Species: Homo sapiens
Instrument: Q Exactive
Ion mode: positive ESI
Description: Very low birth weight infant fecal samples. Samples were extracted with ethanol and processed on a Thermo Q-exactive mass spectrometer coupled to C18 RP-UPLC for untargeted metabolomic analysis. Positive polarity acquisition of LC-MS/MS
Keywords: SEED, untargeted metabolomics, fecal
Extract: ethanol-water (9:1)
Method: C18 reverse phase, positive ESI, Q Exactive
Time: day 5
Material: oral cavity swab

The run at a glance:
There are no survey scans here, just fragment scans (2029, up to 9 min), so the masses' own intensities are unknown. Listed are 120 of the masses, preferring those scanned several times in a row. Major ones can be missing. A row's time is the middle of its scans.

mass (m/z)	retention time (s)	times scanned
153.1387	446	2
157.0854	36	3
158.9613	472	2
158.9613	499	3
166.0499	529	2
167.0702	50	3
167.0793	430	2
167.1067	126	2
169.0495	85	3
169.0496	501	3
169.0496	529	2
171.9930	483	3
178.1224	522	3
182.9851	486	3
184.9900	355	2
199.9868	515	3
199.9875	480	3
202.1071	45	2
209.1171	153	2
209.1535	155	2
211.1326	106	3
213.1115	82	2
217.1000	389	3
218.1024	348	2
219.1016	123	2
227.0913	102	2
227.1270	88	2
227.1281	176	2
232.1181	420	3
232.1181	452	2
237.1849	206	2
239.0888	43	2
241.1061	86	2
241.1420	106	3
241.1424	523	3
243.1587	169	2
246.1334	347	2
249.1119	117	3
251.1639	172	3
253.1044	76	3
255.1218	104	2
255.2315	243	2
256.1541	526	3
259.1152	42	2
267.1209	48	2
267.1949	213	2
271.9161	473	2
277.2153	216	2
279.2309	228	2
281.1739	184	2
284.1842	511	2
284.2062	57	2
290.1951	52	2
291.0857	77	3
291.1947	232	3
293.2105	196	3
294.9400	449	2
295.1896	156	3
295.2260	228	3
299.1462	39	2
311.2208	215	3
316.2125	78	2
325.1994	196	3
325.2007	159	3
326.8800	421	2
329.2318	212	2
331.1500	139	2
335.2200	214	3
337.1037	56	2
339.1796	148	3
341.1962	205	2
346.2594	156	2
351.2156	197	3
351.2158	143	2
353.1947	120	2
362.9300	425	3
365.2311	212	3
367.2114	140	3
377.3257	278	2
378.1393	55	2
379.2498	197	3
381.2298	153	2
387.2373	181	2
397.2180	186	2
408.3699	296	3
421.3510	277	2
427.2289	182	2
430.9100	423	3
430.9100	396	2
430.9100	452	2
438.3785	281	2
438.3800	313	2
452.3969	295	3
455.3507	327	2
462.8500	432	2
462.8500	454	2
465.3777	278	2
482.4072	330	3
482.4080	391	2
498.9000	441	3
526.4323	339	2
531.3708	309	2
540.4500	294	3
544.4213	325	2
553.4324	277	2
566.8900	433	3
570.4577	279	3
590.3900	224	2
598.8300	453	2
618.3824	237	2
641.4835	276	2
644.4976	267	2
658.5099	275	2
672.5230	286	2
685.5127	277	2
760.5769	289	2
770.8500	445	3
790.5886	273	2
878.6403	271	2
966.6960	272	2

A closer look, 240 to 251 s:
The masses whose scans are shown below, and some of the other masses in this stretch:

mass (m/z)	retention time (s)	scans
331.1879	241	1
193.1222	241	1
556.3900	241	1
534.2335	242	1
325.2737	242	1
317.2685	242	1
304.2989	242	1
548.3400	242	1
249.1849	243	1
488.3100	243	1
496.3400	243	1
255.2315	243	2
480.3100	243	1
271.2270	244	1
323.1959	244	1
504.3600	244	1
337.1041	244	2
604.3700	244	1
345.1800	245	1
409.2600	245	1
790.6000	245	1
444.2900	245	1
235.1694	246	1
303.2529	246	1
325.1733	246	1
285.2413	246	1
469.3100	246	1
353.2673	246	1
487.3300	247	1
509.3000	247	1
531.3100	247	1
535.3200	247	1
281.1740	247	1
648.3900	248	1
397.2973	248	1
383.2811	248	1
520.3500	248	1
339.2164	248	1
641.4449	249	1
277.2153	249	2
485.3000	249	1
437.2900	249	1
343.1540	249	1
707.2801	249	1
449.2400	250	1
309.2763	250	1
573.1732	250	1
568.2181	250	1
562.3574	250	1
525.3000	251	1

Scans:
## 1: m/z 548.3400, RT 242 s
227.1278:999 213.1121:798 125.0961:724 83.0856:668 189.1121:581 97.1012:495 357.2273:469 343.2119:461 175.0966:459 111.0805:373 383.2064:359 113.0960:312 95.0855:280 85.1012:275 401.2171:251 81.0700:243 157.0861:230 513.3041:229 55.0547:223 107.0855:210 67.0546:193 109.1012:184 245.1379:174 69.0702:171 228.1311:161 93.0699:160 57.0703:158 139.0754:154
Tentatively CCCCCCCC(=O)OCC(COC(=O)CCC(=O)OC(C)CC(=O)O)OC(=O)CCCCCCC or a related isomer (C27H46O10, [M+NH4]+).
Peak formulas, by exact mass:
  513.3041 C27H45O9+ (H2O + NH3 lost)
  401.2171 C20H33O8+
  357.2273 C19H33O6+
  343.2119 C18H31O6+
  245.1379 C12H21O5+
  227.1278 C12H19O4+
  213.1121 C11H17O4+
  189.1121 C9H17O4+
  175.0966 C8H15O4+
  157.0861 C8H13O3+
  139.0754 C8H11O2+
  113.0960 C7H13O+
  111.0805 C7H11O+
  109.1012 C8H13+
  107.0855 C8H11+
  97.1012 C7H13+
  95.0855 C7H11+
  93.0699 C7H9+
  85.1012 C6H13+
  83.0856 C6H11+
  81.0700 C6H9+
  69.0702 C5H9+
  67.0546 C5H7+
  57.0703 C4H9+
  55.0547 C4H7+

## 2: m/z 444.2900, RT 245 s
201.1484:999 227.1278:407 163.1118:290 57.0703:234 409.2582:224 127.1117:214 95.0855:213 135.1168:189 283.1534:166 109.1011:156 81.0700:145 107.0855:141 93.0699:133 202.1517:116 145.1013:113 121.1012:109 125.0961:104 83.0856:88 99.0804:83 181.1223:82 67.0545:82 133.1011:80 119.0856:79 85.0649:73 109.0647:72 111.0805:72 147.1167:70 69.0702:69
Fragments with one fitting formula: 147.1167 C11H15+, 145.1013 C11H13+, 135.1168 C10H15+, 133.1011 C10H13+, 119.0856 C9H11+, 109.1011 C8H13+, 107.0855 C8H11+, 95.0855 C7H11+, 93.0699 C7H9+, 83.0856 C6H11+, 81.0700 C6H9+, 69.0702 C5H9+, 67.0545 C5H7+, 57.0703 C4H9+. No confident formula. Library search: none.

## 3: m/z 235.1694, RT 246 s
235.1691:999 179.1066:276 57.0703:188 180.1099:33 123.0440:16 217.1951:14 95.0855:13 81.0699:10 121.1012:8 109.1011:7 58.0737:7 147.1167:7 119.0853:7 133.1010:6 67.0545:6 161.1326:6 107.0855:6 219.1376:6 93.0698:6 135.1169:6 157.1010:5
[M+H]+ of C15H22O2, probably 3,5-Ditert-butyl-4-hydroxybenzaldehyde, CC(C)(C)c1cc(C=O)cc(C(C)(C)C)c1O.
Chance of each structure for C15H22O2 [M+H]+:
  3,5-Ditert-butyl-4-hydroxybenzaldehyde, CC(C)(C)c1cc(C=O)cc(C(C)(C)C)c1O 0.86
  3,5-Di-tert-butylsalicylaldehyde, CC(C)(C)c1cc(C=O)c(O)c(C(C)(C)C)c1 0.06
  none of these 0.08
Peak formulas, by exact mass:
  235.1691 precursor
  179.1066 C11H15O2+ (piece *c1cc(C=O)cc(C(C)(C)C)c1O)
  123.0440 C7H7O2+
  95.0855 C7H11+
  57.0703 C4H9+ (piece *C(C)(C)C)

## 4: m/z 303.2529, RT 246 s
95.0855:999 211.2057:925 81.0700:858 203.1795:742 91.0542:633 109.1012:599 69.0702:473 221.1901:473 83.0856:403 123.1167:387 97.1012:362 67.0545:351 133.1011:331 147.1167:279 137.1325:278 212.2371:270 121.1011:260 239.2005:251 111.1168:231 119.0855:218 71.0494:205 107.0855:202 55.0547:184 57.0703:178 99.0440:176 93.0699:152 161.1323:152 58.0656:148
C17H35O4+; most likely C17H34O4 as [M+H]+. No structure assigned. Likely class: Fatty Acyls.
Peak formulas, by exact mass:
  239.2005 C15H27O2+
  221.1901 C15H25O+
  211.2057 C14H27O+ (C3H8O3 lost)
  203.1795 C15H23+
  161.1323 C12H17+
  147.1167 C11H15+
  137.1325 C10H17+
  133.1011 C10H13+
  123.1167 C9H15+
  119.0855 C9H11+
  111.1168 C8H15+
  109.1012 C8H13+
  107.0855 C8H11+
  99.0440 C5H7O2+
  97.1012 C7H13+
  95.0855 C7H11+
  93.0699 C7H9+
  91.0542 C7H7+
  83.0856 C6H11+
  81.0700 C6H9+
  71.0494 C4H7O+
  69.0702 C5H9+
  67.0545 C5H7+
  57.0703 C4H9+
  55.0547 C4H7+

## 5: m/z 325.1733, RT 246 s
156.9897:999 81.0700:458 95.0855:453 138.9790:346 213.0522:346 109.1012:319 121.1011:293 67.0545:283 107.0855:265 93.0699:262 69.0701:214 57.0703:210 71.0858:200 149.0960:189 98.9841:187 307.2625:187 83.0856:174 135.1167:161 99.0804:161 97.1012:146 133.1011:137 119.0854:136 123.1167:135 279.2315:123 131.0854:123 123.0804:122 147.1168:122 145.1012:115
Reads as metal adduct ion.

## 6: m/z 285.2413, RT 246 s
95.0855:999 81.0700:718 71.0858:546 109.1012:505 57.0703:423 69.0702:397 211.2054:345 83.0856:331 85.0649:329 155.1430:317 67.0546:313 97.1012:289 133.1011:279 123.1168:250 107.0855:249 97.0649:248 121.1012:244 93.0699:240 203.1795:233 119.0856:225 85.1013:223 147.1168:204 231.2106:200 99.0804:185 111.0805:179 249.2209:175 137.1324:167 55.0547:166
Comes out with scan 4, and together they fit one molecule, C17H34O4, as [M+H]+ there and [M+H-H2O]+ here. So this ion is probably C17H33O3+.
Peak formulas, by exact mass:
  249.2209 C17H29O+ (2 H2O lost)
  155.1430 C10H19O+
  147.1168 C11H15+
  137.1324 C10H17+
  133.1011 C10H13+
  123.1168 C9H15+
  119.0856 C9H11+
  111.0805 C7H11O+
  109.1012 C8H13+
  107.0855 C8H11+
  99.0804 C6H11O+
  97.1012 C7H13+
  97.0649 C6H9O+
  95.0855 C7H11+
  93.0699 C7H9+
  85.1013 C6H13+
  85.0649 C5H9O+
  83.0856 C6H11+
  81.0700 C6H9+
  71.0858 C5H11+
  69.0702 C5H9+
  67.0546 C5H7+
  57.0703 C4H9+
  55.0547 C4H7+

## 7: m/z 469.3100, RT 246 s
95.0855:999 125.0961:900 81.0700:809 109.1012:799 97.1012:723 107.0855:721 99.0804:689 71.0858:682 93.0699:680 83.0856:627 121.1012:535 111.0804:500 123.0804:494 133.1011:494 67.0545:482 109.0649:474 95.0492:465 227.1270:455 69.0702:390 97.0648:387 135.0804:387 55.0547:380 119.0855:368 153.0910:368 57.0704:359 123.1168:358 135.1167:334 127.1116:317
Fragments with one fitting formula: 135.1167 C10H15+, 133.1011 C10H13+, 123.1168 C9H15+, 119.0855 C9H11+, 109.1012 C8H13+, 107.0855 C8H11+, 97.1012 C7H13+, 95.0855 C7H11+, 93.0699 C7H9+, 83.0856 C6H11+, 81.0700 C6H9+, 71.0858 C5H11+, 69.0702 C5H9+, 67.0545 C5H7+, 57.0704 C4H9+, 55.0547 C4H7+. Tentative formulas, best first: C33H41O2+, score 0.38. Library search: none.

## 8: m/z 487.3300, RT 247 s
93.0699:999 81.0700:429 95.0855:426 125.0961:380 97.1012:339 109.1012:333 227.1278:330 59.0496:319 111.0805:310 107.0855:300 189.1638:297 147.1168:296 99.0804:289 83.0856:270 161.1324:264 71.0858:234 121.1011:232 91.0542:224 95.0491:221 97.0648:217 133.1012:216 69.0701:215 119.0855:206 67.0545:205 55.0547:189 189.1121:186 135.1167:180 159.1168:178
Tentative composition C26H47O8+. Another ion of the same compound would help confirm this.
Peak formulas, by exact mass:
  227.1278 C12H19O4+
  189.1638 C14H21+
  189.1121 C9H17O4+
  161.1324 C12H17+
  159.1168 C12H15+
  147.1168 C11H15+
  135.1167 C10H15+
  133.1012 C10H13+
  119.0855 C9H11+
  111.0805 C7H11O+
  109.1012 C8H13+
  107.0855 C8H11+
  99.0804 C6H11O+
  97.1012 C7H13+
  97.0648 C6H9O+
  95.0855 C7H11+
  95.0491 C6H7O+
  93.0699 C7H9+
  91.0542 C7H7+
  83.0856 C6H11+
  81.0700 C6H9+
  71.0858 C5H11+
  69.0701 C5H9+
  67.0545 C5H7+
  59.0496 C3H7O+
  55.0547 C4H7+

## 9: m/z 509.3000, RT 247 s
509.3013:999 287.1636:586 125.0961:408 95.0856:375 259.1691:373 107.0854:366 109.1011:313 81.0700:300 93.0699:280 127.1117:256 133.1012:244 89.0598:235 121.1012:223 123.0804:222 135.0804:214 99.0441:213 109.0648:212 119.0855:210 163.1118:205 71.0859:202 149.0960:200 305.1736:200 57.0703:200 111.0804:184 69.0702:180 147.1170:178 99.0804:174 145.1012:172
Fragments with one fitting formula: 147.1170 C11H15+, 145.1012 C11H13+, 133.1012 C10H13+, 119.0855 C9H11+, 109.1011 C8H13+, 107.0854 C8H11+, 95.0856 C7H11+, 93.0699 C7H9+, 89.0598 C4H9O2+, 81.0700 C6H9+, 71.0859 C5H11+, 69.0702 C5H9+, 57.0703 C4H9+. Possible markers: 89.0598 (polyethylene glycol unit). Tentative formulas, best first: C28H46O6P+, score 0.16. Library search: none.

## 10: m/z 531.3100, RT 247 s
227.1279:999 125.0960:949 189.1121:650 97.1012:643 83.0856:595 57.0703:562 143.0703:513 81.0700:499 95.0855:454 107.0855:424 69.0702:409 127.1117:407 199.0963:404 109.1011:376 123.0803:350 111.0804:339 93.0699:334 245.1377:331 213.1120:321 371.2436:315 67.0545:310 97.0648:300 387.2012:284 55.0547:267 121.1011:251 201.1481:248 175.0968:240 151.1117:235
Comes out with scan 1, and the two masses fit one molecule, C27H46O10, as [M+NH4]+ there and [M+H]+ here. Without that clue: Fragments with one fitting formula: 109.1011 C8H13+, 107.0855 C8H11+, 97.1012 C7H13+, 95.0855 C7H11+, 93.0699 C7H9+, 83.0856 C6H11+, 81.0700 C6H9+, 69.0702 C5H9+, 67.0545 C5H7+, 57.0703 C4H9+, 55.0547 C4H7+. Tentative formulas, best first: C34H43O5+, score 0.13. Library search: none.

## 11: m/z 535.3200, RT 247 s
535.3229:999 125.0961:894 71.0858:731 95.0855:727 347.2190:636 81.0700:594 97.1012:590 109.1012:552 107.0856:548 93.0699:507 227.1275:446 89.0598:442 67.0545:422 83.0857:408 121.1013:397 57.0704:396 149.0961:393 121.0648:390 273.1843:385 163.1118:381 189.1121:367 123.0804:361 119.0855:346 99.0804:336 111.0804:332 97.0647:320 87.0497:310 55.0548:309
Fragments with one fitting formula: 119.0855 C9H11+, 109.1012 C8H13+, 107.0856 C8H11+, 97.1012 C7H13+, 95.0855 C7H11+, 93.0699 C7H9+, 89.0598 C4H9O2+, 83.0857 C6H11+, 81.0700 C6H9+, 71.0858 C5H11+, 67.0545 C5H7+, 57.0704 C4H9+, 55.0548 C4H7+. Possible markers: 89.0598 (polyethylene glycol unit). No confident formula. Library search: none.

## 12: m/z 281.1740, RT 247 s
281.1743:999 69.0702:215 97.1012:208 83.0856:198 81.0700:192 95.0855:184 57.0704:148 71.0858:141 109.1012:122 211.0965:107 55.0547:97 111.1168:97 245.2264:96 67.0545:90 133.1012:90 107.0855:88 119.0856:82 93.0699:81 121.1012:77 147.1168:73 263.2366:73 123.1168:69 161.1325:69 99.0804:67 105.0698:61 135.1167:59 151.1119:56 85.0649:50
Tentative composition C14H26NaO4+.
Peak formulas, by exact mass:
  281.1743 precursor
  161.1325 C12H17+
  151.1119 C10H15O+
  147.1168 C11H15+
  135.1167 C10H15+
  133.1012 C10H13+
  123.1168 C9H15+
  119.0856 C9H11+
  111.1168 C8H15+
  109.1012 C8H13+
  107.0855 C8H11+
  105.0698 C8H9+
  99.0804 C6H11O+
  97.1012 C7H13+
  95.0855 C7H11+
  93.0699 C7H9+
  85.0649 C5H9O+
  83.0856 C6H11+
  81.0700 C6H9+
  71.0858 C5H11+
  69.0702 C5H9+
  67.0545 C5H7+
  57.0704 C4H9+
  55.0547 C4H7+

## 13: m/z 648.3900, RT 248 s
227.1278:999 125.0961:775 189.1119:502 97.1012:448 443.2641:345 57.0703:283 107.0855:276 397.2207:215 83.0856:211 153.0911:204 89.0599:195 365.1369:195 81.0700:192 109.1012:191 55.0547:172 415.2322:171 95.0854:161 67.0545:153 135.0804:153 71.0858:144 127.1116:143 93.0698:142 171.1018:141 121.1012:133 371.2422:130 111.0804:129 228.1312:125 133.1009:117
Tentative composition C32H58NO12+. This scan alone may not settle the call.
Peak formulas, by exact mass:
  443.2641 C23H39O8+
  415.2322 C21H35O8+
  397.2207 C21H33O7+
  371.2422 C20H35O6+
  227.1278 C12H19O4+
  189.1119 C9H17O4+
  171.1018 C9H15O3+
  153.0911 C9H13O2+
  133.1009 C10H13+
  127.1116 C8H15O+
  111.0804 C7H11O+
  109.1012 C8H13+
  107.0855 C8H11+
  97.1012 C7H13+
  95.0854 C7H11+
  93.0698 C7H9+
  89.0599 C4H9O2+
  83.0856 C6H11+
  81.0700 C6H9+
  71.0858 C5H11+
  67.0545 C5H7+
  57.0703 C4H9+
  55.0547 C4H7+

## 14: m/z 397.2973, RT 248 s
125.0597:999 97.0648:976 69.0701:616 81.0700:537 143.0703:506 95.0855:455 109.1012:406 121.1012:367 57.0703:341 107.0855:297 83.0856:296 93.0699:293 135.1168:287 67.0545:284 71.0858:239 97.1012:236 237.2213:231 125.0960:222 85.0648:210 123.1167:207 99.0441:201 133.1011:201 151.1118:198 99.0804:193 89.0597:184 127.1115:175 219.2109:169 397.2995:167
Tentative composition C23H41O5+. This scan alone may not settle the call.
Peak formulas, by exact mass:
  397.2995 precursor
  237.2213 C16H29O+
  219.2109 C16H27+
  151.1118 C10H15O+
  143.0703 C7H11O3+
  135.1168 C10H15+
  133.1011 C10H13+
  127.1115 C8H15O+
  125.0597 C7H9O2+
  123.1167 C9H15+
  109.1012 C8H13+
  107.0855 C8H11+
  99.0804 C6H11O+
  99.0441 C5H7O2+
  97.1012 C7H13+
  97.0648 C6H9O+
  95.0855 C7H11+
  93.0699 C7H9+
  85.0648 C5H9O+
  83.0856 C6H11+
  81.0700 C6H9+
  71.0858 C5H11+
  69.0701 C5H9+
  67.0545 C5H7+
  57.0703 C4H9+

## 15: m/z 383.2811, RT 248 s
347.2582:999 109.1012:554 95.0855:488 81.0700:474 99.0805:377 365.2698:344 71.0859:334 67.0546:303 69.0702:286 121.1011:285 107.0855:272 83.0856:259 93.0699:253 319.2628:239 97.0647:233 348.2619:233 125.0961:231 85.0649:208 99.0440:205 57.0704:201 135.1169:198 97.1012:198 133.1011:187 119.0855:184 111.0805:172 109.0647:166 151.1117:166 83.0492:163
Tentative composition C22H39O5+.
Peak formulas, by exact mass:
  365.2698 C22H37O4+ (H2O lost)
  347.2582 C22H35O3+ (2 H2O lost)
  319.2628 C21H35O2+ (CH2O2 + H2O lost)
  151.1117 C10H15O+
  135.1169 C10H15+
  133.1011 C10H13+
  119.0855 C9H11+
  111.0805 C7H11O+
  109.1012 C8H13+
  109.0647 C7H9O+
  107.0855 C8H11+
  99.0805 C6H11O+
  99.0440 C5H7O2+
  97.1012 C7H13+
  97.0647 C6H9O+
  95.0855 C7H11+
  93.0699 C7H9+
  85.0649 C5H9O+
  83.0856 C6H11+
  83.0492 C5H7O+
  81.0700 C6H9+
  71.0859 C5H11+
  69.0702 C5H9+
  67.0546 C5H7+
  57.0704 C4H9+

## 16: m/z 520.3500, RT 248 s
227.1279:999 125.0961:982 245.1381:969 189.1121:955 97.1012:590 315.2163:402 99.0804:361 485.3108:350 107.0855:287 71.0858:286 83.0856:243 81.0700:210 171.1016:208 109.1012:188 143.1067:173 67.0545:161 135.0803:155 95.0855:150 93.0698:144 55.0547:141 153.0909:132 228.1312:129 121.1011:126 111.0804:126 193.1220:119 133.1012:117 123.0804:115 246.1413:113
C26H50NO9+; most likely C26H46O9 as [M+NH4]+. No structure assigned.
Peak formulas, by exact mass:
  485.3108 C26H45O8+ (H2O + NH3 lost)
  315.2163 C17H31O5+
  245.1381 C12H21O5+
  227.1279 C12H19O4+
  193.1220 C12H17O2+
  189.1121 C9H17O4+
  171.1016 C9H15O3+
  153.0909 C9H13O2+
  143.1067 C8H15O2+
  133.1012 C10H13+
  111.0804 C7H11O+
  109.1012 C8H13+
  107.0855 C8H11+
  99.0804 C6H11O+
  97.1012 C7H13+
  95.0855 C7H11+
  93.0698 C7H9+
  83.0856 C6H11+
  81.0700 C6H9+
  71.0858 C5H11+
  67.0545 C5H7+
  55.0547 C4H7+

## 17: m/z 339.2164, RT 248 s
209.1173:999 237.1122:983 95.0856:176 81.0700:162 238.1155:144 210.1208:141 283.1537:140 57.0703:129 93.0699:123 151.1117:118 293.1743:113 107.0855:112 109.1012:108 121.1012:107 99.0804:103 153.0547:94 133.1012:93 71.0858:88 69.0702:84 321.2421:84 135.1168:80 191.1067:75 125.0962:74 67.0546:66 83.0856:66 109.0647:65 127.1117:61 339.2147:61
Tentative composition C19H31O5+. This scan alone may not settle the call.
Peak formulas, by exact mass:
  339.2147 precursor
  293.1743 C17H25O4+ (C2H6O lost)
  283.1537 C15H23O5+ (C4H8 lost)
  237.1122 C13H17O4+
  209.1173 C12H17O3+
  191.1067 C12H15O2+
  153.0547 C8H9O3+
  151.1117 C10H15O+
  135.1168 C10H15+
  133.1012 C10H13+
  127.1117 C8H15O+
  109.1012 C8H13+
  109.0647 C7H9O+
  107.0855 C8H11+
  99.0804 C6H11O+
  95.0856 C7H11+
  93.0699 C7H9+
  83.0856 C6H11+
  81.0700 C6H9+
  71.0858 C5H11+
  69.0702 C5H9+
  67.0546 C5H7+
  57.0703 C4H9+

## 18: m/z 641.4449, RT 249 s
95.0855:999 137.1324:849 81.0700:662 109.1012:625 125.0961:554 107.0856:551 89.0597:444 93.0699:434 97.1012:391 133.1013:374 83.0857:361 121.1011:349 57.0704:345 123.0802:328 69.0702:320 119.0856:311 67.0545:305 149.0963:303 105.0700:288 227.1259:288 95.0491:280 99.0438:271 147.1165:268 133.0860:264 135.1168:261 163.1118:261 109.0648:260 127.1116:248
Fragments with one fitting formula: 147.1165 C11H15+, 137.1324 C10H17+, 135.1168 C10H15+, 133.1013 C10H13+, 119.0856 C9H11+, 109.1012 C8H13+, 107.0856 C8H11+, 105.0700 C8H9+, 97.1012 C7H13+, 95.0855 C7H11+, 93.0699 C7H9+, 89.0597 C4H9O2+, 83.0857 C6H11+, 81.0700 C6H9+, 69.0702 C5H9+, 67.0545 C5H7+, 57.0704 C4H9+. Possible markers: 89.0597 (polyethylene glycol unit). Tentative formulas, best first: C32H65O12+, score 0.30. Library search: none.

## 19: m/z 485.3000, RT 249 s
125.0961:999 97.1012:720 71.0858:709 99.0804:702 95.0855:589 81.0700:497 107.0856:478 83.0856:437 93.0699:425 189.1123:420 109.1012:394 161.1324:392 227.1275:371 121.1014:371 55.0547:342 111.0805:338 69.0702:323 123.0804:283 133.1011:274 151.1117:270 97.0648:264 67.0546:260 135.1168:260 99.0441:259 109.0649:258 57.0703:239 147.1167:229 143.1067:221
Fragments with one fitting formula: 161.1324 C12H17+, 147.1167 C11H15+, 135.1168 C10H15+, 133.1011 C10H13+, 109.1012 C8H13+, 107.0856 C8H11+, 97.1012 C7H13+, 95.0855 C7H11+, 93.0699 C7H9+, 83.0856 C6H11+, 81.0700 C6H9+, 71.0858 C5H11+, 69.0702 C5H9+, 67.0546 C5H7+, 57.0703 C4H9+, 55.0547 C4H7+. Tentative formulas, best first: C28H41N2O5+, score 0.21; C26H46O6P+, score 0.17. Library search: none.

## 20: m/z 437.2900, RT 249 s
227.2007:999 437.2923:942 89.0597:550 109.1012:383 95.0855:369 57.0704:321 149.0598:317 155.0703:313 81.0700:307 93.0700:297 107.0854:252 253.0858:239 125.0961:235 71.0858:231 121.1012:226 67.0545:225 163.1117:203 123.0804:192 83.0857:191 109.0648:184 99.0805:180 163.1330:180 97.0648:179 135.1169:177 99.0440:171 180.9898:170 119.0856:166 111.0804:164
Tentatively 2-[2-(2-dodecanoyloxyethoxy)ethoxy]ethyl benzoate, CCCCCCCCCCCC(=O)OCCOCCOCCOC(=O)c1ccccc1 or a related isomer (C25H40O6, [M+H]+).
Peak formulas, by exact mass:
  437.2923 precursor
  227.2007 C14H27O2+
  163.1330 C8H19O3+
  163.1117 C11H15O+
  155.0703 C8H11O3+
  149.0598 C9H9O2+
  135.1169 C10H15+
  119.0856 C9H11+
  111.0804 C7H11O+
  109.1012 C8H13+
  109.0648 C7H9O+
  107.0854 C8H11+
  99.0805 C6H11O+
  99.0440 C5H7O2+
  97.0648 C6H9O+
  95.0855 C7H11+
  93.0700 C7H9+
  83.0857 C6H11+
  81.0700 C6H9+
  71.0858 C5H11+
  67.0545 C5H7+
  57.0704 C4H9+

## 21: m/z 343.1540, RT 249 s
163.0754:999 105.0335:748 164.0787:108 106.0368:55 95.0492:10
Tentatively Di(propylene glycol) dibenzoate, CC(COCC(C)OC(=O)c1ccccc1)OC(=O)c1ccccc1 (C20H22O5, [M+H]+).
Chance of each structure for C20H22O5 [M+H]+:
  Di(propylene glycol) dibenzoate, CC(COCC(C)OC(=O)c1ccccc1)OC(=O)c1ccccc1 0.61
  2-(2-benzoyloxypropoxy)propyl benzoate, CC(COC(=O)c1ccccc1)OCC(C)OC(=O)c1ccccc1 0.11
  3-(3-benzoyloxypropoxy)propyl benzoate, O=C(OCCCOCCCOC(=O)c1ccccc1)c1ccccc1 0.10
  2-(1-benzoyloxypropan-2-yloxy)propyl benzoate, CC(COC(=O)c1ccccc1)OC(C)COC(=O)c1ccccc1 0.09
  none of these 0.09
Peak formulas, by exact mass:
  163.0754 C10H11O2+
  105.0335 C7H5O+

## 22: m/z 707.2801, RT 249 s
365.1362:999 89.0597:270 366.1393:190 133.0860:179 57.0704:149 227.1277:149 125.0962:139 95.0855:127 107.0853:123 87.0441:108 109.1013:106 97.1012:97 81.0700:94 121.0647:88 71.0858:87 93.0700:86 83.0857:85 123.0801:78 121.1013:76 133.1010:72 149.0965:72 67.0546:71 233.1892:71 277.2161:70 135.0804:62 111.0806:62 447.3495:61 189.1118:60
Tentative composition C40H44NaO10+.
Peak formulas, by exact mass:
  277.2161 C18H29O2+
  227.1277 C12H19O4+
  189.1118 C9H17O4+
  149.0965 C10H13O+
  133.1010 C10H13+
  121.0647 C8H9O+
  111.0806 C7H11O+
  109.1013 C8H13+
  107.0853 C8H11+
  97.1012 C7H13+
  95.0855 C7H11+
  93.0700 C7H9+
  87.0441 C4H7O2+
  83.0857 C6H11+
  81.0700 C6H9+
  71.0858 C5H11+
  67.0546 C5H7+
  57.0704 C4H9+

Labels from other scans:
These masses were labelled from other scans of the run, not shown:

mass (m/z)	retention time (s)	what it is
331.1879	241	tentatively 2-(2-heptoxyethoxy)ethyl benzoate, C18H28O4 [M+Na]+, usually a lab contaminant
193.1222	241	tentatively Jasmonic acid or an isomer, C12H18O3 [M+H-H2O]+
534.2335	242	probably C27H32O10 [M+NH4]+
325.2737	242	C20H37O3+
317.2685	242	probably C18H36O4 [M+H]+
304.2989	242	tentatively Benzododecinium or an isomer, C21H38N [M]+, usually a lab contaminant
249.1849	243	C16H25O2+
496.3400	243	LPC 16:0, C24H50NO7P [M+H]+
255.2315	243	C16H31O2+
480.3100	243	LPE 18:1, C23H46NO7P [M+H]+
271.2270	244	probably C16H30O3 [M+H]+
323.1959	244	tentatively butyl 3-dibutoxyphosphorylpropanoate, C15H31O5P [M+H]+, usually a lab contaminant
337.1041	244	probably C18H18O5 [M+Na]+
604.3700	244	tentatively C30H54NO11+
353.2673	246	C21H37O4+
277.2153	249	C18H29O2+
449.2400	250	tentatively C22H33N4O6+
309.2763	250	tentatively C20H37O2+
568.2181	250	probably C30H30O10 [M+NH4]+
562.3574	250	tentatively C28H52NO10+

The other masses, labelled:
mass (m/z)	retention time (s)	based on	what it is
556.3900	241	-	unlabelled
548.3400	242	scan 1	tentatively CCCCCCCC(=O)OCC(COC(=O)CCC(=O)OC(C)CC(=O)O)OC(=O)CCCCCCC or an isomer, C27H46O10 [M+NH4]+
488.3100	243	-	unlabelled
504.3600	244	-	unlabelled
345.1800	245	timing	probably [M+Na]+ of the molecule that gives 323.1959 (tentatively butyl 3-dibutoxyphosphorylpropanoate), usually a lab contaminant
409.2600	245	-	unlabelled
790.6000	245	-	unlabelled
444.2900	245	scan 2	unlabelled
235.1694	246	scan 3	likely 3,5-Ditert-butyl-4-hydroxybenzaldehyde, C15H22O2 [M+H]+, usually a lab contaminant
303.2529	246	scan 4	probably C17H34O4 [M+H]+
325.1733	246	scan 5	probably a metal adduct ion
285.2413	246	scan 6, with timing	probably [M+H-H2O]+ of the molecule that gives 303.2529 (C17H34O4)
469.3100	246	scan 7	unlabelled
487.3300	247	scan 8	tentatively C26H47O8+
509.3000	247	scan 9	unlabelled
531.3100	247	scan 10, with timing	probably [M+H]+ of the molecule that gives 548.3400 (C27H46O10)
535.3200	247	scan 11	unlabelled
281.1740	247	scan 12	tentatively C14H26NaO4+
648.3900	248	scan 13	tentatively C32H58NO12+
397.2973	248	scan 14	tentatively C23H41O5+
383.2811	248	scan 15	tentatively C22H39O5+
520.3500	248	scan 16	probably C26H46O9 [M+NH4]+
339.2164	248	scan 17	tentatively C19H31O5+
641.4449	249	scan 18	unlabelled
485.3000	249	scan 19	unlabelled
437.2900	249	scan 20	tentatively 2-[2-(2-dodecanoyloxyethoxy)ethoxy]ethyl benzoate or an isomer, C25H40O6 [M+H]+, usually a lab contaminant
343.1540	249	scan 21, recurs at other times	tentatively Di(propylene glycol) dibenzoate, C20H22O5 [M+H]+, usually a lab contaminant (perhaps background, or a peak's tail)
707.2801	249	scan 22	tentatively C40H44NaO10+
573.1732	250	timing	probably [M+Na]+ of the molecule that gives 568.2181 (C30H30O10)
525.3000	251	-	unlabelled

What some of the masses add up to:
- At 242 s, 2 masses probably come from one molecule, tentatively CCCCCCCC(=O)OCC(COC(=O)CCC(=O)OC(C)CC(=O)O)OC(=O)CCCCCCC or an isomer (C27H46O10): 548.3400 [M+NH4]+ and 531.3100 [M+H]+.
- At 244 s, 2 masses probably come from one molecule, tentatively butyl 3-dibutoxyphosphorylpropanoate (C15H31O5P), usually a lab contaminant: 323.1959 [M+H]+ and 345.1800 [M+Na]+.
- At 246 s, 2 masses probably come from one molecule, C17H34O4: 303.2529 [M+H]+ and 285.2413 [M+H-H2O]+.
- At 250 s, 2 masses probably come from one molecule, C30H30O10: 568.2181 [M+NH4]+ and 573.1732 [M+Na]+.